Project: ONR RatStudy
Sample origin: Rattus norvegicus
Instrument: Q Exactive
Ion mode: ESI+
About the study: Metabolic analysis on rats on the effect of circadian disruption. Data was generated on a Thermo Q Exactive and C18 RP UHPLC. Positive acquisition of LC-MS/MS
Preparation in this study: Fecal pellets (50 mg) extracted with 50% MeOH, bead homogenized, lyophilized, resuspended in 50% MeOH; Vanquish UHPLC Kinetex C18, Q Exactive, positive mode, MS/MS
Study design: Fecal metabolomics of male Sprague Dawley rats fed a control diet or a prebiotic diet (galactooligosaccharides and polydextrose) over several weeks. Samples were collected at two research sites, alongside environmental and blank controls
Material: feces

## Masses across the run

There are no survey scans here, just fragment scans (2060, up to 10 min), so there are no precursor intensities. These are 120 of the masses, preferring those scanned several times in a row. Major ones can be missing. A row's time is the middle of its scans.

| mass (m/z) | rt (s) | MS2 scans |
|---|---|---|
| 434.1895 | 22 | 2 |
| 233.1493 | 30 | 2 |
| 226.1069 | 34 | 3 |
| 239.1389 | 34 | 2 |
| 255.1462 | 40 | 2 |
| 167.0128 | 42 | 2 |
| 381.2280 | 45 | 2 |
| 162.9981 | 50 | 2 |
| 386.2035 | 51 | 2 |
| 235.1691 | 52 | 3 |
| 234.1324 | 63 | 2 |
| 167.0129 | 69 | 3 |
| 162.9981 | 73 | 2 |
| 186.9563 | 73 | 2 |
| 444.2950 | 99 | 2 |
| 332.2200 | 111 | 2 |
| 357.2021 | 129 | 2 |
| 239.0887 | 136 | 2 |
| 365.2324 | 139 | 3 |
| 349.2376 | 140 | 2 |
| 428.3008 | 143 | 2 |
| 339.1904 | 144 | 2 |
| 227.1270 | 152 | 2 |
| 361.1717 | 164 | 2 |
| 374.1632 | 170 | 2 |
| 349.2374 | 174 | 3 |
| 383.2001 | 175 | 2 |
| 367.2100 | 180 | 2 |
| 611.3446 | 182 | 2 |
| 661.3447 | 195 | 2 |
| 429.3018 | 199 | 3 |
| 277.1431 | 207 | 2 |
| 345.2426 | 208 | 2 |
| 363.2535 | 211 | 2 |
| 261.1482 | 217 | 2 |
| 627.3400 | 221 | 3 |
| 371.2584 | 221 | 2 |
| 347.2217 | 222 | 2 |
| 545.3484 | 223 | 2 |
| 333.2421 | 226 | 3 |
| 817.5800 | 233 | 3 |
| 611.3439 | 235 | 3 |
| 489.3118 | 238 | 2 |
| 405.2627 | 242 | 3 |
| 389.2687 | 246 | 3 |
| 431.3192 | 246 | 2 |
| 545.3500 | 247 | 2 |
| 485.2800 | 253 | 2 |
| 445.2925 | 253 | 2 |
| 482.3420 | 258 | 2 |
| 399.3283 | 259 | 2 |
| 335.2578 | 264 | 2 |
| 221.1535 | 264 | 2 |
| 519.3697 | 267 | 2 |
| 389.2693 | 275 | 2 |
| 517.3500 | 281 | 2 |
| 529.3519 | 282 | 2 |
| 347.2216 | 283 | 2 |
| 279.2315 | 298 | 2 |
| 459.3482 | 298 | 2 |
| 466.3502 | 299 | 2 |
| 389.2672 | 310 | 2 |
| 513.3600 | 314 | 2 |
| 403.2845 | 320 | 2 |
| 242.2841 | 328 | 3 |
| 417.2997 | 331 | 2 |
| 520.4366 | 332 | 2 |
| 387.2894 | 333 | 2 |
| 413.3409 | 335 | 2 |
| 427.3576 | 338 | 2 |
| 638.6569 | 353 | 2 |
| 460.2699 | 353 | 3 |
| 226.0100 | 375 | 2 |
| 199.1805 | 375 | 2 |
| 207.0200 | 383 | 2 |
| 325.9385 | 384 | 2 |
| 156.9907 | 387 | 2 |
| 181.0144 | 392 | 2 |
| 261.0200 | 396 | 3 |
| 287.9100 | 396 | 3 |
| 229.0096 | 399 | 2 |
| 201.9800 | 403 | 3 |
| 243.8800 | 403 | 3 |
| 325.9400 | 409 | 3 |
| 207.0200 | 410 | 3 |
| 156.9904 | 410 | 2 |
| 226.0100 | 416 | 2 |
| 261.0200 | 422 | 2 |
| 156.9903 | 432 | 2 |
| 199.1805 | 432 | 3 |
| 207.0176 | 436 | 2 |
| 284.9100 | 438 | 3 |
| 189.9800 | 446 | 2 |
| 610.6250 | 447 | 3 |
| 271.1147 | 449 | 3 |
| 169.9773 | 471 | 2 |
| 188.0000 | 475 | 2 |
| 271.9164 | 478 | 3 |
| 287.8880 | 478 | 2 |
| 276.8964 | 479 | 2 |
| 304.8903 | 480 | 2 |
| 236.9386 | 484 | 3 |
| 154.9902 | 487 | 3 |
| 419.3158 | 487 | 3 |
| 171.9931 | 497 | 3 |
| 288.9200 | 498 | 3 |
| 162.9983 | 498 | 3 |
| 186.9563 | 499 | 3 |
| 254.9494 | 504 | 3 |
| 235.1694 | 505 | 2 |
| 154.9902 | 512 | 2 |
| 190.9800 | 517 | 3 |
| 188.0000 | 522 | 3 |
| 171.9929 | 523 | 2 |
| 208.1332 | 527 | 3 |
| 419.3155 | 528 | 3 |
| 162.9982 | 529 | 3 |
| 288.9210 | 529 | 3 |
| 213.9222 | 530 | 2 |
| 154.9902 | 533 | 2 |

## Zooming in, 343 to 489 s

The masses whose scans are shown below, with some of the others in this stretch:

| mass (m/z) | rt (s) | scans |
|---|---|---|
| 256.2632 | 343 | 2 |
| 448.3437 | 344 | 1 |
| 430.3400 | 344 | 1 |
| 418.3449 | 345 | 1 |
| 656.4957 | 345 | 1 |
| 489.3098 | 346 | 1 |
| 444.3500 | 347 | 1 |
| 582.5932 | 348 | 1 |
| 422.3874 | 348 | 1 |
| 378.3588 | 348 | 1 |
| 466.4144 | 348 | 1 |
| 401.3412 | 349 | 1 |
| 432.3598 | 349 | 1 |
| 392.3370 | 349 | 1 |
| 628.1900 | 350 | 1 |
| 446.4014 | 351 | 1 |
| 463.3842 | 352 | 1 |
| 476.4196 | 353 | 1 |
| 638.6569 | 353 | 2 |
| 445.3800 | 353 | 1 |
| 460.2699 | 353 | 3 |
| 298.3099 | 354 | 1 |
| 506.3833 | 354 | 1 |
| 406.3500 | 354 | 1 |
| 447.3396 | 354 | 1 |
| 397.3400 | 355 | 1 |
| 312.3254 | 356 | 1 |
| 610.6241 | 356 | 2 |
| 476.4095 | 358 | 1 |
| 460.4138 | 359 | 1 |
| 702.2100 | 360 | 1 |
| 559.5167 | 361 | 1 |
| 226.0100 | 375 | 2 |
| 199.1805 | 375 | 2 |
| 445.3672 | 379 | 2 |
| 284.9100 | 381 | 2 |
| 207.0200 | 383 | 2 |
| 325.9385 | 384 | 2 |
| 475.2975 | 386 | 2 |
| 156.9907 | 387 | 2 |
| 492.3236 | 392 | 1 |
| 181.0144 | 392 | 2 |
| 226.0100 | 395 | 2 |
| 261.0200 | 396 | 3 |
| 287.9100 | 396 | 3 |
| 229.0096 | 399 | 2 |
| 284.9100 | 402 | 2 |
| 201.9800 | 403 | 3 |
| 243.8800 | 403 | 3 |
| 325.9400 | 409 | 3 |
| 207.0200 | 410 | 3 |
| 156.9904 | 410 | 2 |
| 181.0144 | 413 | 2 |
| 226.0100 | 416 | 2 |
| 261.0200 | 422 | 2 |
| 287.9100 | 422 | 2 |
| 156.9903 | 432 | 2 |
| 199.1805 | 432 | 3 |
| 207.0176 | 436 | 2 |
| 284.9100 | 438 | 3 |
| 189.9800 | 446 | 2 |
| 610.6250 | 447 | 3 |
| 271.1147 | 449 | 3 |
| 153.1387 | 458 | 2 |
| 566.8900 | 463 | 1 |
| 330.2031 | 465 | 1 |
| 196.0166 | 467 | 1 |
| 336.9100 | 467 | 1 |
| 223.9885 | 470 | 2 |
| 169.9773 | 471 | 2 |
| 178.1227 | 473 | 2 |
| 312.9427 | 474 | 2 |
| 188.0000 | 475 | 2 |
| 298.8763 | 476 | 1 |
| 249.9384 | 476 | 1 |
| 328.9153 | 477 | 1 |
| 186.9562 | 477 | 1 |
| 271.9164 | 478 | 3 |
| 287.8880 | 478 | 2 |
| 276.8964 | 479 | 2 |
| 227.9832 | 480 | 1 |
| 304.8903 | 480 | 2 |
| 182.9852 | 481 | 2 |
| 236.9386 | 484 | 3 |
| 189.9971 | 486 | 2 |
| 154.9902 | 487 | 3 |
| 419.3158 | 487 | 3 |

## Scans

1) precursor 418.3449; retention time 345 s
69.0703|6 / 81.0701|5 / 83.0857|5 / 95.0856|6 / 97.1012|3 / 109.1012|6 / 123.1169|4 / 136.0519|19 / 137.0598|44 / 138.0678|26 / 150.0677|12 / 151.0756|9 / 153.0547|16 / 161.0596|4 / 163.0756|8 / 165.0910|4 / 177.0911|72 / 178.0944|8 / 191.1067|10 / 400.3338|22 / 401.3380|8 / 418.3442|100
Precursor loses H2O to 400.3338. Small ions: 109.1012 C8H13+, 95.0856 C7H11+, 83.0857 C6H11+, 81.0701 C6H9+, 69.0703 C5H9+. Formula candidates: C23H49NO3P+ 0.12.

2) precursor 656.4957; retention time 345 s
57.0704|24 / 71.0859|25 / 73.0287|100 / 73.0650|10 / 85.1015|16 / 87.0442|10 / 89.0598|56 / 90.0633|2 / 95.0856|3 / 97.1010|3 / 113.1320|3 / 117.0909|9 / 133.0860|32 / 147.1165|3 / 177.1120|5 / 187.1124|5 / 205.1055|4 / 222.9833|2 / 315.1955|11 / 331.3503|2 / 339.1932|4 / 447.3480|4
Likely formula C33H66O11 ([M+NH4]+, ion C33H70NO11+). This scan alone may not settle the call. (p = 0.83).
Candidates for C33H66O11 [M+NH4]+, with the chance of each: CCCCCCCCCCCCCOCCOCCOCCOCCOCCOCCOCCOCCOCCC(=O)OC (0.04); CCCCCCCCCCCCCOCCOCCOCCOCCOCCOCCOCCOCCOCCOC(C)=O (0.04); CCCCCCCCCCOCCOCCOCCOCCOCCOCCOCCOCCOCCC(=O)OC(C)(C)C (0.03); not listed (0.89)

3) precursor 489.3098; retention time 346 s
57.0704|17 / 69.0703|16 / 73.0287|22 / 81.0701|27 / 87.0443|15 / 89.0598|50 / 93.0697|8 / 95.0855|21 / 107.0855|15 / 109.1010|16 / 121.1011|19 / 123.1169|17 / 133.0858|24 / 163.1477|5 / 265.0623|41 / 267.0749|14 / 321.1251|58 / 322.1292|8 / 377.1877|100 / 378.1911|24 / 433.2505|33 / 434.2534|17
Likely formula C29H45O4P ([M+H]+, ion C29H46O4P+). This scan alone may not settle the call. (p = 0.82)

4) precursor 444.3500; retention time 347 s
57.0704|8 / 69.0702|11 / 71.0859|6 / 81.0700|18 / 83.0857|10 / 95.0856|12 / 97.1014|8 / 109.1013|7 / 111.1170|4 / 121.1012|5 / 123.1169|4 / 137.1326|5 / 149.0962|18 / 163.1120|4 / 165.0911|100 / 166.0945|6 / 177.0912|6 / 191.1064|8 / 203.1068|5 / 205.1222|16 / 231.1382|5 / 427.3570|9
Small ions: 97.1014 C7H13+, 95.0856 C7H11+, 83.0857 C6H11+, 81.0700 C6H9+, 69.0702 C5H9+. Formula candidates: C25H50NO3S+ 0.57; C28H46NO3+ 0.19. If right, neutral C25H49NO3S, [M+H]+.

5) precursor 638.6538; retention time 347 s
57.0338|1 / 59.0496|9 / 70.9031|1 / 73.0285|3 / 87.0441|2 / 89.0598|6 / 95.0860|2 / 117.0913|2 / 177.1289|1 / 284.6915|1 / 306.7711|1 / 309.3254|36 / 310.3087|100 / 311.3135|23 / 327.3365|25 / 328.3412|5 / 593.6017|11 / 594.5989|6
Small ions: 89.0598 C4H9O2+, 59.0496 C3H7O+. Formula candidates: C40H84N3O2+ 0.19.

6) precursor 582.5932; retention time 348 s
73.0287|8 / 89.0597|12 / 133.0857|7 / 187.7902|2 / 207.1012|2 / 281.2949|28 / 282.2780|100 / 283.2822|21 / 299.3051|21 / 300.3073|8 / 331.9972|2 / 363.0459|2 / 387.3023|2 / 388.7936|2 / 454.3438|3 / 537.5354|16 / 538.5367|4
Precursor loses C2H7N to 537.5354. Ion formula probably C36H76N3O2+. (p = 0.58).
Candidates for C36H72N2O2 [M+NH4]+, with the chance of each: N-[2-(hexadecanoylamino)ethyl]octadecanamide, CCCCCCCCCCCCCCCCCC(=O)NCCNC(=O)CCCCCCCCCCCCCCC (0.16); not listed (0.84)

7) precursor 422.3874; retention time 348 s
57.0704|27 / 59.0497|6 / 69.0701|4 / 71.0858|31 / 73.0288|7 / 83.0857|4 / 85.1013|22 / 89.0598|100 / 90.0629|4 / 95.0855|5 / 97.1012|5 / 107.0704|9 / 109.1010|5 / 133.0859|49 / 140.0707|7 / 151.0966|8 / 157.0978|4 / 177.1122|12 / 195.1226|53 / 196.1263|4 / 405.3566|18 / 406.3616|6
Assigned product ions: 195.1226 C8H19O5+, 71.0858 C5H11+, 57.0704 C4H9+. Tentatively 2-[2-[2-(2-pentadecoxyethoxy)ethoxy]ethoxy]ethanol, CCCCCCCCCCCCCCCOCCOCCOCCOCCO or a related isomer (C23H48O5, [M+NH4]+). (p = 0.69) Likely class: Organooxygen compounds.

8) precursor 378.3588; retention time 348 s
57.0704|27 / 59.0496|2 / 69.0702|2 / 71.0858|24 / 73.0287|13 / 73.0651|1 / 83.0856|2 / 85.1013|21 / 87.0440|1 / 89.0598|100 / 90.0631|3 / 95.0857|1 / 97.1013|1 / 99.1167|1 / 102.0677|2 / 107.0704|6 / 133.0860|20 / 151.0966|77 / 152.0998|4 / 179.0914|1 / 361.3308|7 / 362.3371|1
[M+NH4]+ of C21H44O4; probably 2-[2-(2-pentadecoxyethoxy)ethoxy]ethanol, CCCCCCCCCCCCCCCOCCOCCOCCO or a near isomer. (p = 0.70) Likely class: Organooxygen compounds.

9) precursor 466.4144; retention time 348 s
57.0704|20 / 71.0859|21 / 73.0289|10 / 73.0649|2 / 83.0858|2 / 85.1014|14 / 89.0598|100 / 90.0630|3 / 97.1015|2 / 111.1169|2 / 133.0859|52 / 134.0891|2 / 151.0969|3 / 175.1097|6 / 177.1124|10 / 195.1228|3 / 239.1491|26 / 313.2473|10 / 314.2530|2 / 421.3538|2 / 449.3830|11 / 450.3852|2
Small ions: 89.0598 C4H9O2+, 85.1014 C6H13+, 73.0289 C3H5O2+, 71.0859 C5H11+, 57.0704 C4H9+. Possible markers: 89.0598 (polyethylene glycol unit).

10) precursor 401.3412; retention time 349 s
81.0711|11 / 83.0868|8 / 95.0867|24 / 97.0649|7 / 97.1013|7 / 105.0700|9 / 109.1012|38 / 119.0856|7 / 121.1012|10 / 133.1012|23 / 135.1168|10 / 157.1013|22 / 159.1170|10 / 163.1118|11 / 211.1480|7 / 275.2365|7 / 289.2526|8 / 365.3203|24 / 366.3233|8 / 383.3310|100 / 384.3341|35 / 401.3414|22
Precursor loses H2O to 383.3310, 2 H2O to 365.3203. Assigned ions: 383.3310 C27H43O+, 365.3203 C27H41+, 133.1012 C10H13+, 109.1012 C8H13+. Likely formula C27H44O2 ([M+H]+, ion C27H45O2+). (p = 0.87). Likely class: Steroids and steroid derivatives.
Candidates for C27H44O2 [M+H]+, with the chance of each: CC(C)CCCC(C)C1CCC2C3C(=O)CC4CCC=C(O)C4(C)C3CCC12C (0.07); Colestolone, CC(C)CCCC(C)C1CC(=O)C2=C3CCC4CC(O)CCC4(C)C3CCC21C (0.06); 7-Oxocholesterol, CC(C)CCCC(C)C1CCC2C3C(=O)C=C4CC(O)CCC4(C)C3CCC12C (0.05); not listed (0.82)

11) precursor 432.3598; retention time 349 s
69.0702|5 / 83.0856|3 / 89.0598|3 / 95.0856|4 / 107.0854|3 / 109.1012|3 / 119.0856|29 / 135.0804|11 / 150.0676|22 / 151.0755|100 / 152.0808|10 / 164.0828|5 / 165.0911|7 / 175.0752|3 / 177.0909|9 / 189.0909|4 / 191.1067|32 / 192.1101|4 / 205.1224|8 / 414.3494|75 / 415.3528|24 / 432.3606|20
Precursor loses H2O to 414.3494. Small ions: 119.0856 C9H11+, 69.0702 C5H9+. Formula candidates: C26H46N3O2+ 0.75. If right, neutral C26H45N3O2, [M+H]+.

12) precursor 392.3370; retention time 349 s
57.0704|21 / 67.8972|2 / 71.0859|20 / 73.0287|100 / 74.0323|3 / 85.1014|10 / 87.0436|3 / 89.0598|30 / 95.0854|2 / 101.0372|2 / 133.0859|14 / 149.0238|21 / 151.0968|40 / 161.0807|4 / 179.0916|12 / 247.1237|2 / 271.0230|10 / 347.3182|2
Peaks explained: 179.0916 C7H15O5+, 151.0968 C6H15O4+, 85.1014 C6H13+, 73.0287 C3H5O2+, 71.0859 C5H11+, 57.0704 C4H9+. Likely formula C21H42O5 ([M+NH4]+, ion C21H46NO5+). (p = 0.73).
Candidates for C21H42O5 [M+NH4]+, with the chance of each: CCCCCCCCCCCCCCOCCOCCOCCOC=O (in silico) (0.17); not listed (0.83)

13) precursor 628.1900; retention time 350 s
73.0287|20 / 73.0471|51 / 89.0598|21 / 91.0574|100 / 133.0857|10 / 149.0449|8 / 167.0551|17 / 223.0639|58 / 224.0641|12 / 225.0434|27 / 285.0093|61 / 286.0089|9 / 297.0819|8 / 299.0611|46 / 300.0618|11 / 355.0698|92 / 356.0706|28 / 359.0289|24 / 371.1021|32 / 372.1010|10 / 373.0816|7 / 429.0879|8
Reads as siloxane background ion. (p = 0.95)

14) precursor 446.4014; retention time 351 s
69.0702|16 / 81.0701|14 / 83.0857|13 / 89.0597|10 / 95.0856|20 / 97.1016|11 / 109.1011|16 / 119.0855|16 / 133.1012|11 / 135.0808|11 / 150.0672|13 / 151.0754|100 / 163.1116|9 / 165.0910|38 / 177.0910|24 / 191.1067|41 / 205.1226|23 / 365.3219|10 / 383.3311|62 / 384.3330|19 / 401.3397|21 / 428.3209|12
Small ions: 119.0855 C9H11+, 109.1011 C8H13+, 95.0856 C7H11+, 81.0701 C6H9+, 69.0702 C5H9+. Formula candidates: C29H52NO2+ 0.38.

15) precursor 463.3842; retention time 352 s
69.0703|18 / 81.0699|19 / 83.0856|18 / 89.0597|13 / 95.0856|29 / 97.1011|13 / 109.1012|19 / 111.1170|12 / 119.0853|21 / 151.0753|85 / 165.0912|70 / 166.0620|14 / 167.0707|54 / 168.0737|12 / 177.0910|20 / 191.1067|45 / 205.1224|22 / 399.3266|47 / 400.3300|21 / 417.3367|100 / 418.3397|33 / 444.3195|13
Small ions: 119.0853 C9H11+, 109.1012 C8H13+, 95.0856 C7H11+, 83.0856 C6H11+, 81.0699 C6H9+.

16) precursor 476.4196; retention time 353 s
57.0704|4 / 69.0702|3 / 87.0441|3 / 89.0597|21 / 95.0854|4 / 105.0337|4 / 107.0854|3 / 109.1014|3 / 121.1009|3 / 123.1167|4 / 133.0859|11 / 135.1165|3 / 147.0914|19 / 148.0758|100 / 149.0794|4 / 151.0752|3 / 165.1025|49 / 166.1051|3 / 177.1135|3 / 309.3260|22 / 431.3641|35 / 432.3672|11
Precursor loses C2H7N to 431.3641. Likely formula C29H50N2O2 ([M+NH4]+, ion C29H54N3O2+). (p = 0.79).
Candidates for C29H50N2O2 [M+NH4]+, with the chance of each: CCCCCCCCCCCCCCCCCCCC(=O)NCCNC(=O)c1ccccc1 (in silico) (0.22); not listed (0.78)

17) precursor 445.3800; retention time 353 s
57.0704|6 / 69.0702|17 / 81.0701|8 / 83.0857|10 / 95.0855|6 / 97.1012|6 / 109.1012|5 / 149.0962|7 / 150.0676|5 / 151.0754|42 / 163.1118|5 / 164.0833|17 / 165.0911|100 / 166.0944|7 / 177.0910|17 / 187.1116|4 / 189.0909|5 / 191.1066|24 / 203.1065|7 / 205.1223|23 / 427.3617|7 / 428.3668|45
Small ions: 97.1012 C7H13+, 95.0855 C7H11+, 83.0857 C6H11+, 81.0701 C6H9+, 69.0702 C5H9+.

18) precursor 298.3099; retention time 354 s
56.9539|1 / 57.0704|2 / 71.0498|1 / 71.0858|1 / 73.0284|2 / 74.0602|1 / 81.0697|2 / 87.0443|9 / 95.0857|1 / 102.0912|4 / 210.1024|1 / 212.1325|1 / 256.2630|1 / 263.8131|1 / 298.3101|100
Precursor loses C3H6 to 256.2630. Assigned ions: 102.0912 C5H12NO+, 81.0697 C6H9+, 57.0704 C4H9+. Likely formula C19H39NO ([M+H]+, ion C19H40NO+). (p = 0.93)

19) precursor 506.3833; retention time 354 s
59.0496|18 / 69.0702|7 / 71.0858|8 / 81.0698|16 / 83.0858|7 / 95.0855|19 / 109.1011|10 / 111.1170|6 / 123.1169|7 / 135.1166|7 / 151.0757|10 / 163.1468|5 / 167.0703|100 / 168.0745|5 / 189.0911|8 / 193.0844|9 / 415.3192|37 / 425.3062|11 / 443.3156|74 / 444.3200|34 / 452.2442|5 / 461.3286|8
Precursor loses C3H9NO2 to 415.3192. Assigned product ions: 443.3156 C28H43O4+, 415.3192 C27H43O3+, 167.0703 C9H11O3+, 95.0855 C7H11+, 81.0698 C6H9+, 59.0496 C3H7O+. Ion formula probably C30H52NO5+. (p = 0.78)

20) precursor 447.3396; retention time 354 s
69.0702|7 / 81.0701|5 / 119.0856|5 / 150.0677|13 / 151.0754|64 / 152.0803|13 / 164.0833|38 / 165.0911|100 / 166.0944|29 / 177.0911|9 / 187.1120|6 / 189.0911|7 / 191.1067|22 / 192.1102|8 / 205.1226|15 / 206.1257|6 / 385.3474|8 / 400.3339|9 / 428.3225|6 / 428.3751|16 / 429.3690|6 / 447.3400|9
Small ions: 119.0856 C9H11+, 81.0701 C6H9+, 69.0702 C5H9+.

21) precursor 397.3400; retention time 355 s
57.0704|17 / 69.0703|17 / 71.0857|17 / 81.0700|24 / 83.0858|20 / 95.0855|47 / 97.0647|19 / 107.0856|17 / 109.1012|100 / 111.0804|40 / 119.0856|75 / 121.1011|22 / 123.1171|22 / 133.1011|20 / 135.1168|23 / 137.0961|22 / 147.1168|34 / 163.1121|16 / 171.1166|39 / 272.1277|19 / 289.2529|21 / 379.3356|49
Small ions: 171.1166 C13H15+, 147.1168 C11H15+, 119.0856 C9H11+, 109.1012 C8H13+, 95.0855 C7H11+.

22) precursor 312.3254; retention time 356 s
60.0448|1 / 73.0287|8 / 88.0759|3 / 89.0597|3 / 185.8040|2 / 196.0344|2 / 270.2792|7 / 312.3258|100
Precursor loses C3H6 to 270.2792. Ion formula probably C20H42NO+.

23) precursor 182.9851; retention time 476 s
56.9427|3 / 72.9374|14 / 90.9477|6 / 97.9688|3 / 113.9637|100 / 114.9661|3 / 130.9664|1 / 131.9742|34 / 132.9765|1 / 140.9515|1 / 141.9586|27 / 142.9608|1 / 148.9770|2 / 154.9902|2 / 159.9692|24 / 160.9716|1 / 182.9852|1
Reads as inorganic or metal-containing ion. (p = 0.80)

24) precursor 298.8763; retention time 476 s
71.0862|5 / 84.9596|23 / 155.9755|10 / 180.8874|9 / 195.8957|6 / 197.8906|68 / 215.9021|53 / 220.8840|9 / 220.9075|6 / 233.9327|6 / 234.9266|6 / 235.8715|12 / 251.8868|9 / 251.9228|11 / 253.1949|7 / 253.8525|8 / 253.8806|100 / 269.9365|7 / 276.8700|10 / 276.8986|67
Reads as inorganic or metal-containing ion. (p = 0.80)

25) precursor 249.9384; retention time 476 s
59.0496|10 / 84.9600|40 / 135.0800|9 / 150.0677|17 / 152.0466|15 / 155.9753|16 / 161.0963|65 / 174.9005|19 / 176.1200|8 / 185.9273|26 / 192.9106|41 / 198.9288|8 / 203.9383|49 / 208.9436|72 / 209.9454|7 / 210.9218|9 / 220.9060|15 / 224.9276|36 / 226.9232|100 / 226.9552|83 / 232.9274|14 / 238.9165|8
Reads as inorganic or metal-containing ion. (p = 0.80)

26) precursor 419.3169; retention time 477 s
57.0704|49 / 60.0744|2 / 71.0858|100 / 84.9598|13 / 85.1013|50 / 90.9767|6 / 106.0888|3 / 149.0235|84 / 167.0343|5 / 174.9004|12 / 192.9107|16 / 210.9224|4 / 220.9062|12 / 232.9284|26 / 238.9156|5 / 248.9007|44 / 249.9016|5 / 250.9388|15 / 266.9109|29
Likely formula C26H42O4 ([M+H]+, ion C26H43O4+). (p = 0.91) Likely class: Benzene and substituted derivatives. This scan alone may not settle the call.

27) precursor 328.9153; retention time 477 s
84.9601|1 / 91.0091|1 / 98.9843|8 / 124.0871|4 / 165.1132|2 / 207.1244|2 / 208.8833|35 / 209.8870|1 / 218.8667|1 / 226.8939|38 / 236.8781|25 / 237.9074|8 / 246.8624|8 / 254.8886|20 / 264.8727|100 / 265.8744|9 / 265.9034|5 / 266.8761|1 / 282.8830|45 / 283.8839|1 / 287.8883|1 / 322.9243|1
Reads as inorganic or metal-containing ion. (p = 0.80)

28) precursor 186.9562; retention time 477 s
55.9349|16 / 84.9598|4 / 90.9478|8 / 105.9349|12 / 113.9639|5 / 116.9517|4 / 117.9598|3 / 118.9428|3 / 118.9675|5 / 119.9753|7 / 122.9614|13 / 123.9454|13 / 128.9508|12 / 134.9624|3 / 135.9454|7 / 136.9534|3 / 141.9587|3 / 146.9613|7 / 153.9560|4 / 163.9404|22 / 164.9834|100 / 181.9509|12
Reads as inorganic or metal-containing ion. (p = 0.80)

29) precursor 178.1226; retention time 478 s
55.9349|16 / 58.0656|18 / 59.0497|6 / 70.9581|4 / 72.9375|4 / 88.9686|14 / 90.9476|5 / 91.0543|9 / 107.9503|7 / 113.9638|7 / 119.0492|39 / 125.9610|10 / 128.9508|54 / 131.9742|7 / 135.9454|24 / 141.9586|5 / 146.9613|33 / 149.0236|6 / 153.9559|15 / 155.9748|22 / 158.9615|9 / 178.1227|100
Precursor loses C3H9N to 119.0492. Composition C11H16NO+; not identified further. Some main peaks are unassigned, so the spectrum may be mixed.

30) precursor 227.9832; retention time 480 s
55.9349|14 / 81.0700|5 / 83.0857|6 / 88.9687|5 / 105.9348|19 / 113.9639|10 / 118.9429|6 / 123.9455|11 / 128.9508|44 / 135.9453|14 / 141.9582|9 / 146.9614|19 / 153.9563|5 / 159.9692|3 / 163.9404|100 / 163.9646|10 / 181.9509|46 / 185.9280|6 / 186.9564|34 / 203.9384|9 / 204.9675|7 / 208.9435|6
Reads as inorganic or metal-containing ion. (p = 0.80)

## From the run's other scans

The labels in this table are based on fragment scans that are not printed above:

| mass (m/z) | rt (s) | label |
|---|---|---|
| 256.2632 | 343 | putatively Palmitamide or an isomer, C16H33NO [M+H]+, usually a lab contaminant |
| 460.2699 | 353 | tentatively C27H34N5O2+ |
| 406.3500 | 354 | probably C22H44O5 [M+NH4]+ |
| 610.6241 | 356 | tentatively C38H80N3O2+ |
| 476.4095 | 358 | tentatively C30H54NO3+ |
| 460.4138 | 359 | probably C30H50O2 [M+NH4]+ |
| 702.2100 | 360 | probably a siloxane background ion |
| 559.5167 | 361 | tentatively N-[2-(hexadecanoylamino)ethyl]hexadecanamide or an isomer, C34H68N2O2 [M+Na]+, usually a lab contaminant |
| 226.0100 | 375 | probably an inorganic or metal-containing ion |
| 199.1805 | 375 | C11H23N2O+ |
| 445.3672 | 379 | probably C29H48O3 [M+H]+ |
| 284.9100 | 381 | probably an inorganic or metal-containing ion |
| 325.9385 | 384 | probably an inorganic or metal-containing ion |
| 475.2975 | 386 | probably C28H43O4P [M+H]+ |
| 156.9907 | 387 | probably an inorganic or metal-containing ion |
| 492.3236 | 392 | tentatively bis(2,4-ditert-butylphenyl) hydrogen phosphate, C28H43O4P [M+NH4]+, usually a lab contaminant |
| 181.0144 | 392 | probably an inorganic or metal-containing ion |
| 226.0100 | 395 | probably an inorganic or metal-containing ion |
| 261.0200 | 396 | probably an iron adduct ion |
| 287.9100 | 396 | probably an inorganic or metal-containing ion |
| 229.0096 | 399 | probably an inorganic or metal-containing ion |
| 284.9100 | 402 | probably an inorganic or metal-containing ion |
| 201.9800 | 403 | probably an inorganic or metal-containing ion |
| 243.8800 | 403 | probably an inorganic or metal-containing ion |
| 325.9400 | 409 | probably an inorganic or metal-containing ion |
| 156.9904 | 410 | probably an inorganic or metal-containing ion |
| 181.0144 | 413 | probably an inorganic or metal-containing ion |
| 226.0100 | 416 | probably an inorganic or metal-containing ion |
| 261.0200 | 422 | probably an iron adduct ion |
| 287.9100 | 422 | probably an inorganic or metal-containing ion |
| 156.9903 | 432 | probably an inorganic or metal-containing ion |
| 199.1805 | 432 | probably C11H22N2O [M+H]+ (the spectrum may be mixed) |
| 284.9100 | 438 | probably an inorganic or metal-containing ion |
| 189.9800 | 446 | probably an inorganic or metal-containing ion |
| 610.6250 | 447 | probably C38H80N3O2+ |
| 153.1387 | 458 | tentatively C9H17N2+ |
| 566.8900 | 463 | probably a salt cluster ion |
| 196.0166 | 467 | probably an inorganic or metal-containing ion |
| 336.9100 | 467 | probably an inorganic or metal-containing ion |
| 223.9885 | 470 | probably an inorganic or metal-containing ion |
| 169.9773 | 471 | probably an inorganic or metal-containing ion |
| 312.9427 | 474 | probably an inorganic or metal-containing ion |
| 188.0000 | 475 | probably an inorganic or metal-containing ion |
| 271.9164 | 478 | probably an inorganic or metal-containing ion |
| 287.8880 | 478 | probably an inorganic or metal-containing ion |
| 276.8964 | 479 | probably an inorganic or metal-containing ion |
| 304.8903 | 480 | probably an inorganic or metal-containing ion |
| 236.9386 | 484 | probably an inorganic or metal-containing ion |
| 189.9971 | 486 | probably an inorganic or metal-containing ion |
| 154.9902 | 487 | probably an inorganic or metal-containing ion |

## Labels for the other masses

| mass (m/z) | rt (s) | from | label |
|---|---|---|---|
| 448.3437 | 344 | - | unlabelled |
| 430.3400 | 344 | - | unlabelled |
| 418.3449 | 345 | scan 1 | unlabelled |
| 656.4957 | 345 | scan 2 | probably C33H66O11 [M+NH4]+, in a PEG-type series, so probably a contaminant |
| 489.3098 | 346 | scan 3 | probably C29H45O4P [M+H]+ |
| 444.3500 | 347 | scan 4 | unlabelled |
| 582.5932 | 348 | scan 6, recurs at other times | tentatively C36H76N3O2+ (perhaps background, or a peak's tail) |
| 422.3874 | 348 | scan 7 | tentatively 2-[2-[2-(2-pentadecoxyethoxy)ethoxy]ethoxy]ethanol or an isomer, C23H48O5 [M+NH4]+, usually a lab contaminant |
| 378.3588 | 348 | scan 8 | likely 2-[2-(2-pentadecoxyethoxy)ethoxy]ethanol or an isomer, C21H44O4 [M+NH4]+, usually a lab contaminant |
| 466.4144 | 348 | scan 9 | unlabelled |
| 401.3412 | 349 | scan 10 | probably C27H44O2 [M+H]+ |
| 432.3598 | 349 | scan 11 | unlabelled |
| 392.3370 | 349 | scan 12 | probably C21H42O5 [M+NH4]+ |
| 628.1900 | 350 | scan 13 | probably a siloxane background ion |
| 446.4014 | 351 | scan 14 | unlabelled |
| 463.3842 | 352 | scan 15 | unlabelled |
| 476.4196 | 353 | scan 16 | probably C29H50N2O2 [M+NH4]+ |
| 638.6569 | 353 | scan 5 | unlabelled |
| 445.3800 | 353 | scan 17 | unlabelled |
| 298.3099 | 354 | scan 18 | probably C19H39NO [M+H]+ |
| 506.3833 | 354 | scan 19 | tentatively C30H52NO5+ |
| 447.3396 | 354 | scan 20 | unlabelled |
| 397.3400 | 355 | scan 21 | unlabelled |
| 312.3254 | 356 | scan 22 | tentatively C20H42NO+ |
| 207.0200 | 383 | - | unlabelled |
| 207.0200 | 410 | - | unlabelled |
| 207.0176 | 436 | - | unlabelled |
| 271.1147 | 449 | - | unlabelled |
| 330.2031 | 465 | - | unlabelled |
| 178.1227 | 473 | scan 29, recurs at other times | probably C11H16NO+ (the spectrum may be mixed) (perhaps background, or a peak's tail) |
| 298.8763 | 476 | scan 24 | probably an inorganic or metal-containing ion |
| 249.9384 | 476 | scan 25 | probably an inorganic or metal-containing ion |
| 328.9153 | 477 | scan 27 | probably an inorganic or metal-containing ion |
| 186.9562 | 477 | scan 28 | probably an inorganic or metal-containing ion |
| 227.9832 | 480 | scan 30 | probably an inorganic or metal-containing ion |
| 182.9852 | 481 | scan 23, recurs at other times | probably an inorganic or metal-containing ion (perhaps background, or a peak's tail) |
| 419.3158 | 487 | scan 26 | probably C26H42O4 [M+H]+ |